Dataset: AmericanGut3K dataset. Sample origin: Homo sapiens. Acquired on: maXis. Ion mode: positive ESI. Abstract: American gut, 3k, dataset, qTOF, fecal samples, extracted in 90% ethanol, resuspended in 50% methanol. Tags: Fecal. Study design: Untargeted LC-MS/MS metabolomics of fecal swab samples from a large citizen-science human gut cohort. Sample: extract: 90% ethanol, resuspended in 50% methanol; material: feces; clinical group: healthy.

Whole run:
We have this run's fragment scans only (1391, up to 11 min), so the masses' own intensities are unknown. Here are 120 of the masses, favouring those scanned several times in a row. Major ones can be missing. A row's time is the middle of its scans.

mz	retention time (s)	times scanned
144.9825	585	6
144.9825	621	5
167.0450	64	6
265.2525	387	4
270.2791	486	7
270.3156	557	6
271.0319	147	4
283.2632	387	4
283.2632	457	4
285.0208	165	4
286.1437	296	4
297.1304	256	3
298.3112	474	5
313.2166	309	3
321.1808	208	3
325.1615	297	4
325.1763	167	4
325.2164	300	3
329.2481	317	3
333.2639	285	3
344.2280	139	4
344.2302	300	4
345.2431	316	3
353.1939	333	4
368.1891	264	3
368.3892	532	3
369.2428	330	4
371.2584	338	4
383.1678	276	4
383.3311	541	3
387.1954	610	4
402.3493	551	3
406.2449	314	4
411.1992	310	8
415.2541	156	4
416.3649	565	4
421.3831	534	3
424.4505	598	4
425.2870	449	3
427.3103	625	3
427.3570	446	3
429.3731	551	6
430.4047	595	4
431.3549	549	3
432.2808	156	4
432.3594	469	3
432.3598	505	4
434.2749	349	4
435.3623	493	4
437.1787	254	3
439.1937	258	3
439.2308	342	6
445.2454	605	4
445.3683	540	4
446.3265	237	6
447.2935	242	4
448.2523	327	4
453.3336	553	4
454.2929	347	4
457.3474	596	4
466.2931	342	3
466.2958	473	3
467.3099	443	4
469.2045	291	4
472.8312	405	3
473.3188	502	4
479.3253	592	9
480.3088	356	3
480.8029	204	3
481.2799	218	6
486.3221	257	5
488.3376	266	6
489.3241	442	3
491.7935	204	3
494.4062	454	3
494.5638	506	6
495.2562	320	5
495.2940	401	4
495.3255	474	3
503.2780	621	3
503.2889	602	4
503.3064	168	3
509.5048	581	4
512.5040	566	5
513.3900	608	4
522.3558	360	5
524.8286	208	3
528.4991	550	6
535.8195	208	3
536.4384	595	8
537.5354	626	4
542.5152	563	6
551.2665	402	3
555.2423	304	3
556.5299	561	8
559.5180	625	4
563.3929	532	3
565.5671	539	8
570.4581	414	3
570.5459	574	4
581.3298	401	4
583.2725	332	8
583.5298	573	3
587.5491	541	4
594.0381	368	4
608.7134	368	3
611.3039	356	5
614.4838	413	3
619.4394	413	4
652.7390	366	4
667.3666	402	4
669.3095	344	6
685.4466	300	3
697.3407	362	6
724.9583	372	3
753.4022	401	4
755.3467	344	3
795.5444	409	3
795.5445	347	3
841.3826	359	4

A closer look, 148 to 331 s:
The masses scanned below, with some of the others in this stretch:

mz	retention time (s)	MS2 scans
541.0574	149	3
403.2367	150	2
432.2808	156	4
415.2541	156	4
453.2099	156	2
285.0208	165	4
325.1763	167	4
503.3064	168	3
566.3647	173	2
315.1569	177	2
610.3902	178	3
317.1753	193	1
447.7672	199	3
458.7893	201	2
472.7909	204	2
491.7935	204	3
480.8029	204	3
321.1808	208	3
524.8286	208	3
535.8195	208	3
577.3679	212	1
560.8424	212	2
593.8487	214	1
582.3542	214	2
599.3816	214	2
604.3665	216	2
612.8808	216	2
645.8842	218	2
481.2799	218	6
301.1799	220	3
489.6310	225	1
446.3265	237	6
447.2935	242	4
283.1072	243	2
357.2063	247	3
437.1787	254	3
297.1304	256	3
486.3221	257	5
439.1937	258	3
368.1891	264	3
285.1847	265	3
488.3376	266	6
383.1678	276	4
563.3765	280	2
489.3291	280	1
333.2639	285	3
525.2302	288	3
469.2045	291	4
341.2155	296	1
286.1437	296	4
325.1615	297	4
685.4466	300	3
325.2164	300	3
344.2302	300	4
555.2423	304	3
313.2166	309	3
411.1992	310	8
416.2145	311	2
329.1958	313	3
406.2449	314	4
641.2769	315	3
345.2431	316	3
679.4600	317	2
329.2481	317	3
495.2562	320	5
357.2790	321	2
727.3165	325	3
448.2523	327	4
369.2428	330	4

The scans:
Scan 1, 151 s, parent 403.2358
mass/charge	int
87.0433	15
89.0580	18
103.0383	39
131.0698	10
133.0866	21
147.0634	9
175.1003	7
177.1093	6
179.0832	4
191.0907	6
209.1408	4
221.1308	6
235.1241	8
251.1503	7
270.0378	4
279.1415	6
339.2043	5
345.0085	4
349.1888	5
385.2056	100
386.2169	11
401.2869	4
Probably not a sample metabolite as such: magnesium adduct ion, MgC14H36N4O6Na+. (p = 0.73)

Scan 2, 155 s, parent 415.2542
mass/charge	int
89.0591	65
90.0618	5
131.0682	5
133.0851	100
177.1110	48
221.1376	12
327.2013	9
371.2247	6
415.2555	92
[M+H]+, C18H38O10, OCCOCCOCCOCCOCCOCCOCCOCCOCCO, Nonaethylene glycol [level 2]

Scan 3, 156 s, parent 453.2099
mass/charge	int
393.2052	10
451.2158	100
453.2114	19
Appears at about the same time as scan 2, and together they fit one molecule, C18H38O10, as [M+H]+ there and [M+K]+ here. That would make the ion C18H38KO10+.

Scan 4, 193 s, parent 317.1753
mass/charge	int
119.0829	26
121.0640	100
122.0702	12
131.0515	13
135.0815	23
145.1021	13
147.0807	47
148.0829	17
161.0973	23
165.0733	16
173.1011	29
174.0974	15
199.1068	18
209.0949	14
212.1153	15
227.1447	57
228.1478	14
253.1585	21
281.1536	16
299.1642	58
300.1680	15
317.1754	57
Mass differences fit H2O to 299.1642, 2 H2O to 281.1536, CH2O2 + H2O to 253.1585. Ion formula C19H25O4+; adduct and structure open. A better scan would help confirm this.

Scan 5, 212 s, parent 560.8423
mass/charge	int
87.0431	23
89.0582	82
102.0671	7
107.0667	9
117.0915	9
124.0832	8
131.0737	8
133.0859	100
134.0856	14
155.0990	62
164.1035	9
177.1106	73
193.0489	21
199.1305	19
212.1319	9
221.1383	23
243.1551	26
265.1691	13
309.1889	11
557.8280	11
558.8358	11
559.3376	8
Fragments with one fitting formula: 133.0859 C6H13O3+, 117.0915 C6H13O2+, 87.0431 C4H7O2+.

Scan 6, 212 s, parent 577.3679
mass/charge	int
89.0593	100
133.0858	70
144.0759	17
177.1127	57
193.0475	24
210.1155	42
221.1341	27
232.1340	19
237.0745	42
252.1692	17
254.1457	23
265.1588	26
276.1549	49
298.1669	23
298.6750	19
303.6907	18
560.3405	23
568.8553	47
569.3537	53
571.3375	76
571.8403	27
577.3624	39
Mass differences fit NH3 to 560.3405. Fragments with one fitting formula: 144.0759 C5H10N3O2+, 133.0858 C6H13O3+, 89.0593 C4H9O2+.

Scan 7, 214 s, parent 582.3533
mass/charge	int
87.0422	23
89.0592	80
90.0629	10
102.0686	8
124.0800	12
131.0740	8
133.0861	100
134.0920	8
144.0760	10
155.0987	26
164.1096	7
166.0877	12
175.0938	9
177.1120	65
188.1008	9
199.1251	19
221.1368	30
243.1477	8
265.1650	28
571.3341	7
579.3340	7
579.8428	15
Fragments with one fitting formula: 144.0760 C5H10N3O2+, 133.0861 C6H13O3+, 89.0592 C4H9O2+.

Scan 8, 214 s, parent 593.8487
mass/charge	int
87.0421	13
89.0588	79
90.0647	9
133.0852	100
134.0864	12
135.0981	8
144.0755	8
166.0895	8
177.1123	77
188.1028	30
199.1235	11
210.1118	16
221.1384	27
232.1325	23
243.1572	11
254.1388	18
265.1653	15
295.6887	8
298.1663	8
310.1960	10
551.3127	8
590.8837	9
Fragments with one fitting formula: 144.0755 C5H10N3O2+, 89.0588 C4H9O2+.

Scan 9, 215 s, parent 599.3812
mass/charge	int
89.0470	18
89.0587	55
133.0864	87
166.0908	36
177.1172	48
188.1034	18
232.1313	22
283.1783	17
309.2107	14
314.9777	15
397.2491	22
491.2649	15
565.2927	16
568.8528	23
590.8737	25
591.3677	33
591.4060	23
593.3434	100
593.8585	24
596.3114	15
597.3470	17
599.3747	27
Fragments with one fitting formula: 133.0864 C6H13O3+, 89.0587 C4H9O2+.

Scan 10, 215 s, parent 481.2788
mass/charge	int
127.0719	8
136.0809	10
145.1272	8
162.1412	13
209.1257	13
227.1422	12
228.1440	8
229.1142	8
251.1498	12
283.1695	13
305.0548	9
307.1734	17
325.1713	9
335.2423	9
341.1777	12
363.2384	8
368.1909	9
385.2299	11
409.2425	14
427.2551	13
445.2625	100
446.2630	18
No annotation.

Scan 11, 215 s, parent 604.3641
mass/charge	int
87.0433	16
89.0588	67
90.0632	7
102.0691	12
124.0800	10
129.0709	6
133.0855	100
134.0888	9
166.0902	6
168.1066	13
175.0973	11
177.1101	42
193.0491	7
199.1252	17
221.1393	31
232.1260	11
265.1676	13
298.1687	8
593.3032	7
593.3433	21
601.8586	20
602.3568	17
Fragments with one fitting formula: 89.0588 C4H9O2+, 87.0433 C4H7O2+.

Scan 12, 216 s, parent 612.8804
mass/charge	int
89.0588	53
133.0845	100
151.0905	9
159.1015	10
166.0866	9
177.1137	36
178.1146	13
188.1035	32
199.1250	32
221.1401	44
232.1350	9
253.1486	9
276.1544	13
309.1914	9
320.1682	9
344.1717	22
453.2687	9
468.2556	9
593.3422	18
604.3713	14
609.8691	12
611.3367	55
Fragments with one fitting formula: 166.0866 C9H12NO2+, 159.1015 C8H15O3+, 89.0588 C4H9O2+.

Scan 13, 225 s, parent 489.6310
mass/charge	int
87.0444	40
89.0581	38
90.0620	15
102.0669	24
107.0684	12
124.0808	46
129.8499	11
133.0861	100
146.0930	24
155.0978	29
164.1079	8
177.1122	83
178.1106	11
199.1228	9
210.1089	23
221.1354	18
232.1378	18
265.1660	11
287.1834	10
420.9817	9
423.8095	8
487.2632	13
Fragments with one fitting formula: 133.0861 C6H13O3+, 87.0444 C4H7O2+.

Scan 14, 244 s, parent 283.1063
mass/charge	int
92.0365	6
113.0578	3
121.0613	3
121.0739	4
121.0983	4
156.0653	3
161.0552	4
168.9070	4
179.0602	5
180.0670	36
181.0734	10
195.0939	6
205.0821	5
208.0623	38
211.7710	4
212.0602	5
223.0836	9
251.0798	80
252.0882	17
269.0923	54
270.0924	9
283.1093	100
Mass differences fit CH4O to 251.0798, C2H4O2 to 223.0836. Formula candidates: C16H15N2O3+, score 0.17. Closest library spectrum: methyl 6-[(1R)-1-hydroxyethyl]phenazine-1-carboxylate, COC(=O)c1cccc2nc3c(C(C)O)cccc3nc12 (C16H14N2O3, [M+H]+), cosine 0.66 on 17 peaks; too weak to name it.

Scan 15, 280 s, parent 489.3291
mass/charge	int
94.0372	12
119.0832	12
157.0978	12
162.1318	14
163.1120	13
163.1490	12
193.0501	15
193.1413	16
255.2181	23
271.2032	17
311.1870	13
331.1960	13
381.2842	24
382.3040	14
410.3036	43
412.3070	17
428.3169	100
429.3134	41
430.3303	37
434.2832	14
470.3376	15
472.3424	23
Fragments with one fitting formula: 163.1120 C11H15O+.

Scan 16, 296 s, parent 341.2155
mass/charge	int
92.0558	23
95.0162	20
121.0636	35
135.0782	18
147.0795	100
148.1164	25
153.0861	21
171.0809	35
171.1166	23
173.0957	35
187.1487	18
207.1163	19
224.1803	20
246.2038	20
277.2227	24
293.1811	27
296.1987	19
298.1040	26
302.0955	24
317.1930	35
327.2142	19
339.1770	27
Formula candidates: C19H33O3S+, score 0.12.

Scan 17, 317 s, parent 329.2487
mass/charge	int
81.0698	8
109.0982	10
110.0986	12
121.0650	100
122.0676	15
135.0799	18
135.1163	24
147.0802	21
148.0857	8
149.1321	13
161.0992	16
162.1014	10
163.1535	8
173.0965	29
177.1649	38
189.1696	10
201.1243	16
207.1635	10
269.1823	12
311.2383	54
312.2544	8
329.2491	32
Mass differences fit H2O to 311.2383. Likely formula C22H32O2 ([M+H]+, ion C22H33O2+). A better scan would help confirm this. (p = 0.75).
Ranked candidates for C22H32O2 [M+H]+:
CC(CO)C1CCC2C3CCC4=CC(=O)C=CC4(C)C3CCC12C 0.27
CCC1(C)CC(O)C2(C)CCC3c4ccc(OC)cc4CCC3C12 0.07
CCCCC12CCC3c4ccc(OC)cc4CCC3C1CCC2O 0.07
not listed 0.59

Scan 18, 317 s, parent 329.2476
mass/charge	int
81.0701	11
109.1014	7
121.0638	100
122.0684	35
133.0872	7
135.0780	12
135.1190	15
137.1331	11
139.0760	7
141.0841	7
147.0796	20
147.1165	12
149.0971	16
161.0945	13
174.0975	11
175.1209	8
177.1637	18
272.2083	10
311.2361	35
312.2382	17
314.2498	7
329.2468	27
Mass differences fit H2O to 311.2361. Likely formula C22H32O2 ([M+H]+, ion C22H33O2+). (p = 0.80).
Ranked candidates for C22H32O2 [M+H]+:
CC(CO)C1CCC2C3CCC4=CC(=O)C=CC4(C)C3CCC12C 0.20
Promestriene, CCCOc1ccc2c(c1)CCC1C2CCC2(C)C(OC)CCC12 0.06
COc1ccc2c(c1)CC(C)C1C2CCC2(C)C(C(C)O)CCC12 0.04
not listed 0.70

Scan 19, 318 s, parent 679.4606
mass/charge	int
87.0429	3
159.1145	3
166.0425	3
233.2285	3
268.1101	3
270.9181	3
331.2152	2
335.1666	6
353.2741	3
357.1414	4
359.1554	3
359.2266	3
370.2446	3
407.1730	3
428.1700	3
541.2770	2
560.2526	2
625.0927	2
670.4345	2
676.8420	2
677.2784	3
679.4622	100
Ion formula C33H68NaO12+; adduct and structure open. This ion alone may not settle the call.

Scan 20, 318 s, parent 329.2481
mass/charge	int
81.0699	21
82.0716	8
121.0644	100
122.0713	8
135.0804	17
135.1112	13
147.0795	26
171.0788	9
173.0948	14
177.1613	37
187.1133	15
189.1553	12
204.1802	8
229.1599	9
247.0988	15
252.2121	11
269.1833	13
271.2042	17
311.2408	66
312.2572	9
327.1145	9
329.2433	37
Likely formula C22H32O2 ([M+H]+, ion C22H33O2+). (p = 0.81).
Ranked candidates for C22H32O2 [M+H]+:
CC(CO)C1CCC2C3CCC4=CC(=O)C=CC4(C)C3CCC12C 0.29
CCC1(C)CC(O)C2(C)CCC3c4ccc(OC)cc4CCC3C12 0.08
CCCCC12CCC3c4ccc(OC)cc4CCC3C1CCC2O 0.08
not listed 0.55

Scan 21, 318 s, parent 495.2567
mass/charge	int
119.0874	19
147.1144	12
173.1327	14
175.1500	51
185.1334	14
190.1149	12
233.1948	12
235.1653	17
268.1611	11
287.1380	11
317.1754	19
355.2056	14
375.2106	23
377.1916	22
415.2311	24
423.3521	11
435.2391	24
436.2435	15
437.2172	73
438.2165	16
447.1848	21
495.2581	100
Best ion formula, uncertain: C24H40NaO9+. A better scan would help confirm this.

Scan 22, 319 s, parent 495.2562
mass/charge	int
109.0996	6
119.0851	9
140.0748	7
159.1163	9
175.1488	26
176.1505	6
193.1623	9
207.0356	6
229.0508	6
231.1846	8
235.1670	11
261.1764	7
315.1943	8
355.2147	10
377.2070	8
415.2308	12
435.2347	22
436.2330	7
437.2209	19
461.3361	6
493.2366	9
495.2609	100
Mass differences fit C2H4O2 to 435.2347, C6H12O6 to 315.1943. Fragments with one fitting formula: 159.1163 C12H15+, 119.0851 C9H11+.

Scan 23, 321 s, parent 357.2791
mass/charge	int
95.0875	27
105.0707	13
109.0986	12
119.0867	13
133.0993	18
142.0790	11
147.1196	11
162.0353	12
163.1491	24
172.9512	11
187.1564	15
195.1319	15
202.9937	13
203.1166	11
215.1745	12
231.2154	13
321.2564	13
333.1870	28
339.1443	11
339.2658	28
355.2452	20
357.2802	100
Mass differences fit 2 H2O to 321.2564. Best ion formula, uncertain: C24H37O2+.

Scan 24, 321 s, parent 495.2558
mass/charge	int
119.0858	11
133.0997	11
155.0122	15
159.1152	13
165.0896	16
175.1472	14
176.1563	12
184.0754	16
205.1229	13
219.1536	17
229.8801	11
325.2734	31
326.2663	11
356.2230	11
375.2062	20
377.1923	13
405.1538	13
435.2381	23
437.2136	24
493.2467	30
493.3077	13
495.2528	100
Fragments with one fitting formula: 119.0858 C9H11+.

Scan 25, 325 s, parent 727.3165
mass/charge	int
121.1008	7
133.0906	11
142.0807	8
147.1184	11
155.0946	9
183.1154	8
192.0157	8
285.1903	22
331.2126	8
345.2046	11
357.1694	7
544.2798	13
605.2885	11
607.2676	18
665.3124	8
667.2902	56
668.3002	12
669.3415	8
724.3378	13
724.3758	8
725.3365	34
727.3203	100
Fragments with one fitting formula: 121.1008 C9H13+.

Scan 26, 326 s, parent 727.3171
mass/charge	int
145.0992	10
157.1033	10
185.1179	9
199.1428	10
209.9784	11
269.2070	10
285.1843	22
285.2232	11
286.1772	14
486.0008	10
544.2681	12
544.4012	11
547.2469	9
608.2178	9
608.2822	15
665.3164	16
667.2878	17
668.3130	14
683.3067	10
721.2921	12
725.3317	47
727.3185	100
Not annotated.

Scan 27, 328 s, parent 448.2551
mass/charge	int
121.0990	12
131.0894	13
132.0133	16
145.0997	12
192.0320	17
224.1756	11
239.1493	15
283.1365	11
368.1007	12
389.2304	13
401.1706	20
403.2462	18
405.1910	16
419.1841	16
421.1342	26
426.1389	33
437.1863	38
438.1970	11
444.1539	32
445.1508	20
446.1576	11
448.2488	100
No annotation.

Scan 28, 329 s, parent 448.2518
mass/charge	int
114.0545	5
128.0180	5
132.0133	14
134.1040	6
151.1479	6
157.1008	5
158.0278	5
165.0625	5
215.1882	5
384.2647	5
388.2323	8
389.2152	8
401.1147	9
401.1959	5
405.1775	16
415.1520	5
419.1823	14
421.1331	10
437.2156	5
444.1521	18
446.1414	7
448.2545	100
Fragments with one fitting formula: 157.1008 C12H13+, 151.1479 C11H19+, 114.0545 C5H8NO2+.

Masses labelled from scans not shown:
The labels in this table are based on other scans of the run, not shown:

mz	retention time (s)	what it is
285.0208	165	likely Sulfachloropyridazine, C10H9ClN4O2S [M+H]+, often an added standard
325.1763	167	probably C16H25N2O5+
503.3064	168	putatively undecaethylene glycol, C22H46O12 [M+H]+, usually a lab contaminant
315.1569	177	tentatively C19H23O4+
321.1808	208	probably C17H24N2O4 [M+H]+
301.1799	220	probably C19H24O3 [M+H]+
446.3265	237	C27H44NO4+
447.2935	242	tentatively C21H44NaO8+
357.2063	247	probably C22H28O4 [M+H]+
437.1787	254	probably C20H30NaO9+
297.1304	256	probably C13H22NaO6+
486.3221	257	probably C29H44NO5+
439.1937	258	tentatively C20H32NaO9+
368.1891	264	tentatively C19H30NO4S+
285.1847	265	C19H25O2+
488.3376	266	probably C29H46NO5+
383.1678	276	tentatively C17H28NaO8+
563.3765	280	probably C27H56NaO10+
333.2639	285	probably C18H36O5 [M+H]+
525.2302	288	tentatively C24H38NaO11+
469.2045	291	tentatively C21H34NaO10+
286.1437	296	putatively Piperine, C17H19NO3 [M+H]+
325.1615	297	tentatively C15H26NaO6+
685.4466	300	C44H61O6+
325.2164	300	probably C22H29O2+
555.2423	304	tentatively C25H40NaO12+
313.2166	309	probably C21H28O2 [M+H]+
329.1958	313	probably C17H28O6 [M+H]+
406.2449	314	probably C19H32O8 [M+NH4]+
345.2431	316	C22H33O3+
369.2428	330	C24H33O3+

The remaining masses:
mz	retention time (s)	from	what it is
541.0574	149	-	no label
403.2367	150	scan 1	probably a magnesium adduct ion
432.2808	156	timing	probably [M+NH4]+ of the molecule that gives 415.2541 (putatively Nonaethylene glycol), usually a lab contaminant
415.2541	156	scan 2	putatively Nonaethylene glycol, C18H38O10 [M+H]+, usually a lab contaminant
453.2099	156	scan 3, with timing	probably [M+K]+ of the molecule that gives 415.2541 (putatively Nonaethylene glycol), usually a lab contaminant
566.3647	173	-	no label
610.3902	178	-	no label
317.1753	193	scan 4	probably C19H25O4+
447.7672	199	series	probably a PEG-type polymer or detergent, one of a series with steps of C2H4O
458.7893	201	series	probably a PEG-type polymer or detergent, one of a series with steps of C2H4O
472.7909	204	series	probably a PEG-type polymer or detergent, one of a series with steps of C2H4O
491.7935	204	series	probably a PEG-type polymer or detergent, one of a series with steps of C2H4O
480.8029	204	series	probably a PEG-type polymer or detergent, one of a series with steps of C2H4O
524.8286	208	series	probably a PEG-type polymer or detergent, one of a series with steps of C2H4O
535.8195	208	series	probably a PEG-type polymer or detergent, one of a series with steps of C2H4O
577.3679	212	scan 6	no label
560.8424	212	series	probably a PEG-type polymer or detergent, one of a series with steps of C2H4O
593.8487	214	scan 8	no label
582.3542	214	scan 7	no label
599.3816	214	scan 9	no label
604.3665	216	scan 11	no label
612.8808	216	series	probably a PEG-type polymer or detergent, one of a series with steps of C2H4O
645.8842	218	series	probably a PEG-type polymer or detergent, one of a series with steps of C2H4O
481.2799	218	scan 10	no label
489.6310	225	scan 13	no label
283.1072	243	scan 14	no label
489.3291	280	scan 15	no label
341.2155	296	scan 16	no label
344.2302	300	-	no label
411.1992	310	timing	probably [M+Na]+ of the molecule that gives 406.2449 (C19H32O8)
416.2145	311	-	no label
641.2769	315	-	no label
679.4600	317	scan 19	probably C33H68NaO12+
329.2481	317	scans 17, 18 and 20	probably C22H32O2 [M+H]+
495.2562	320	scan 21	tentatively C24H40NaO9+
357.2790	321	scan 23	tentatively C24H37O2+
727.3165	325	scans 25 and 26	no label
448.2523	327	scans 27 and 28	no label

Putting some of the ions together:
- At 156 s, 3 masses probably come from one molecule, putatively Nonaethylene glycol (C18H38O10), usually a lab contaminant: 415.2541 [M+H]+, 432.2808 [M+NH4]+ and 453.2099 [M+K]+.
- At 314 s, 2 masses probably come from one molecule, C19H32O8: 406.2449 [M+NH4]+ and 411.1992 [M+Na]+.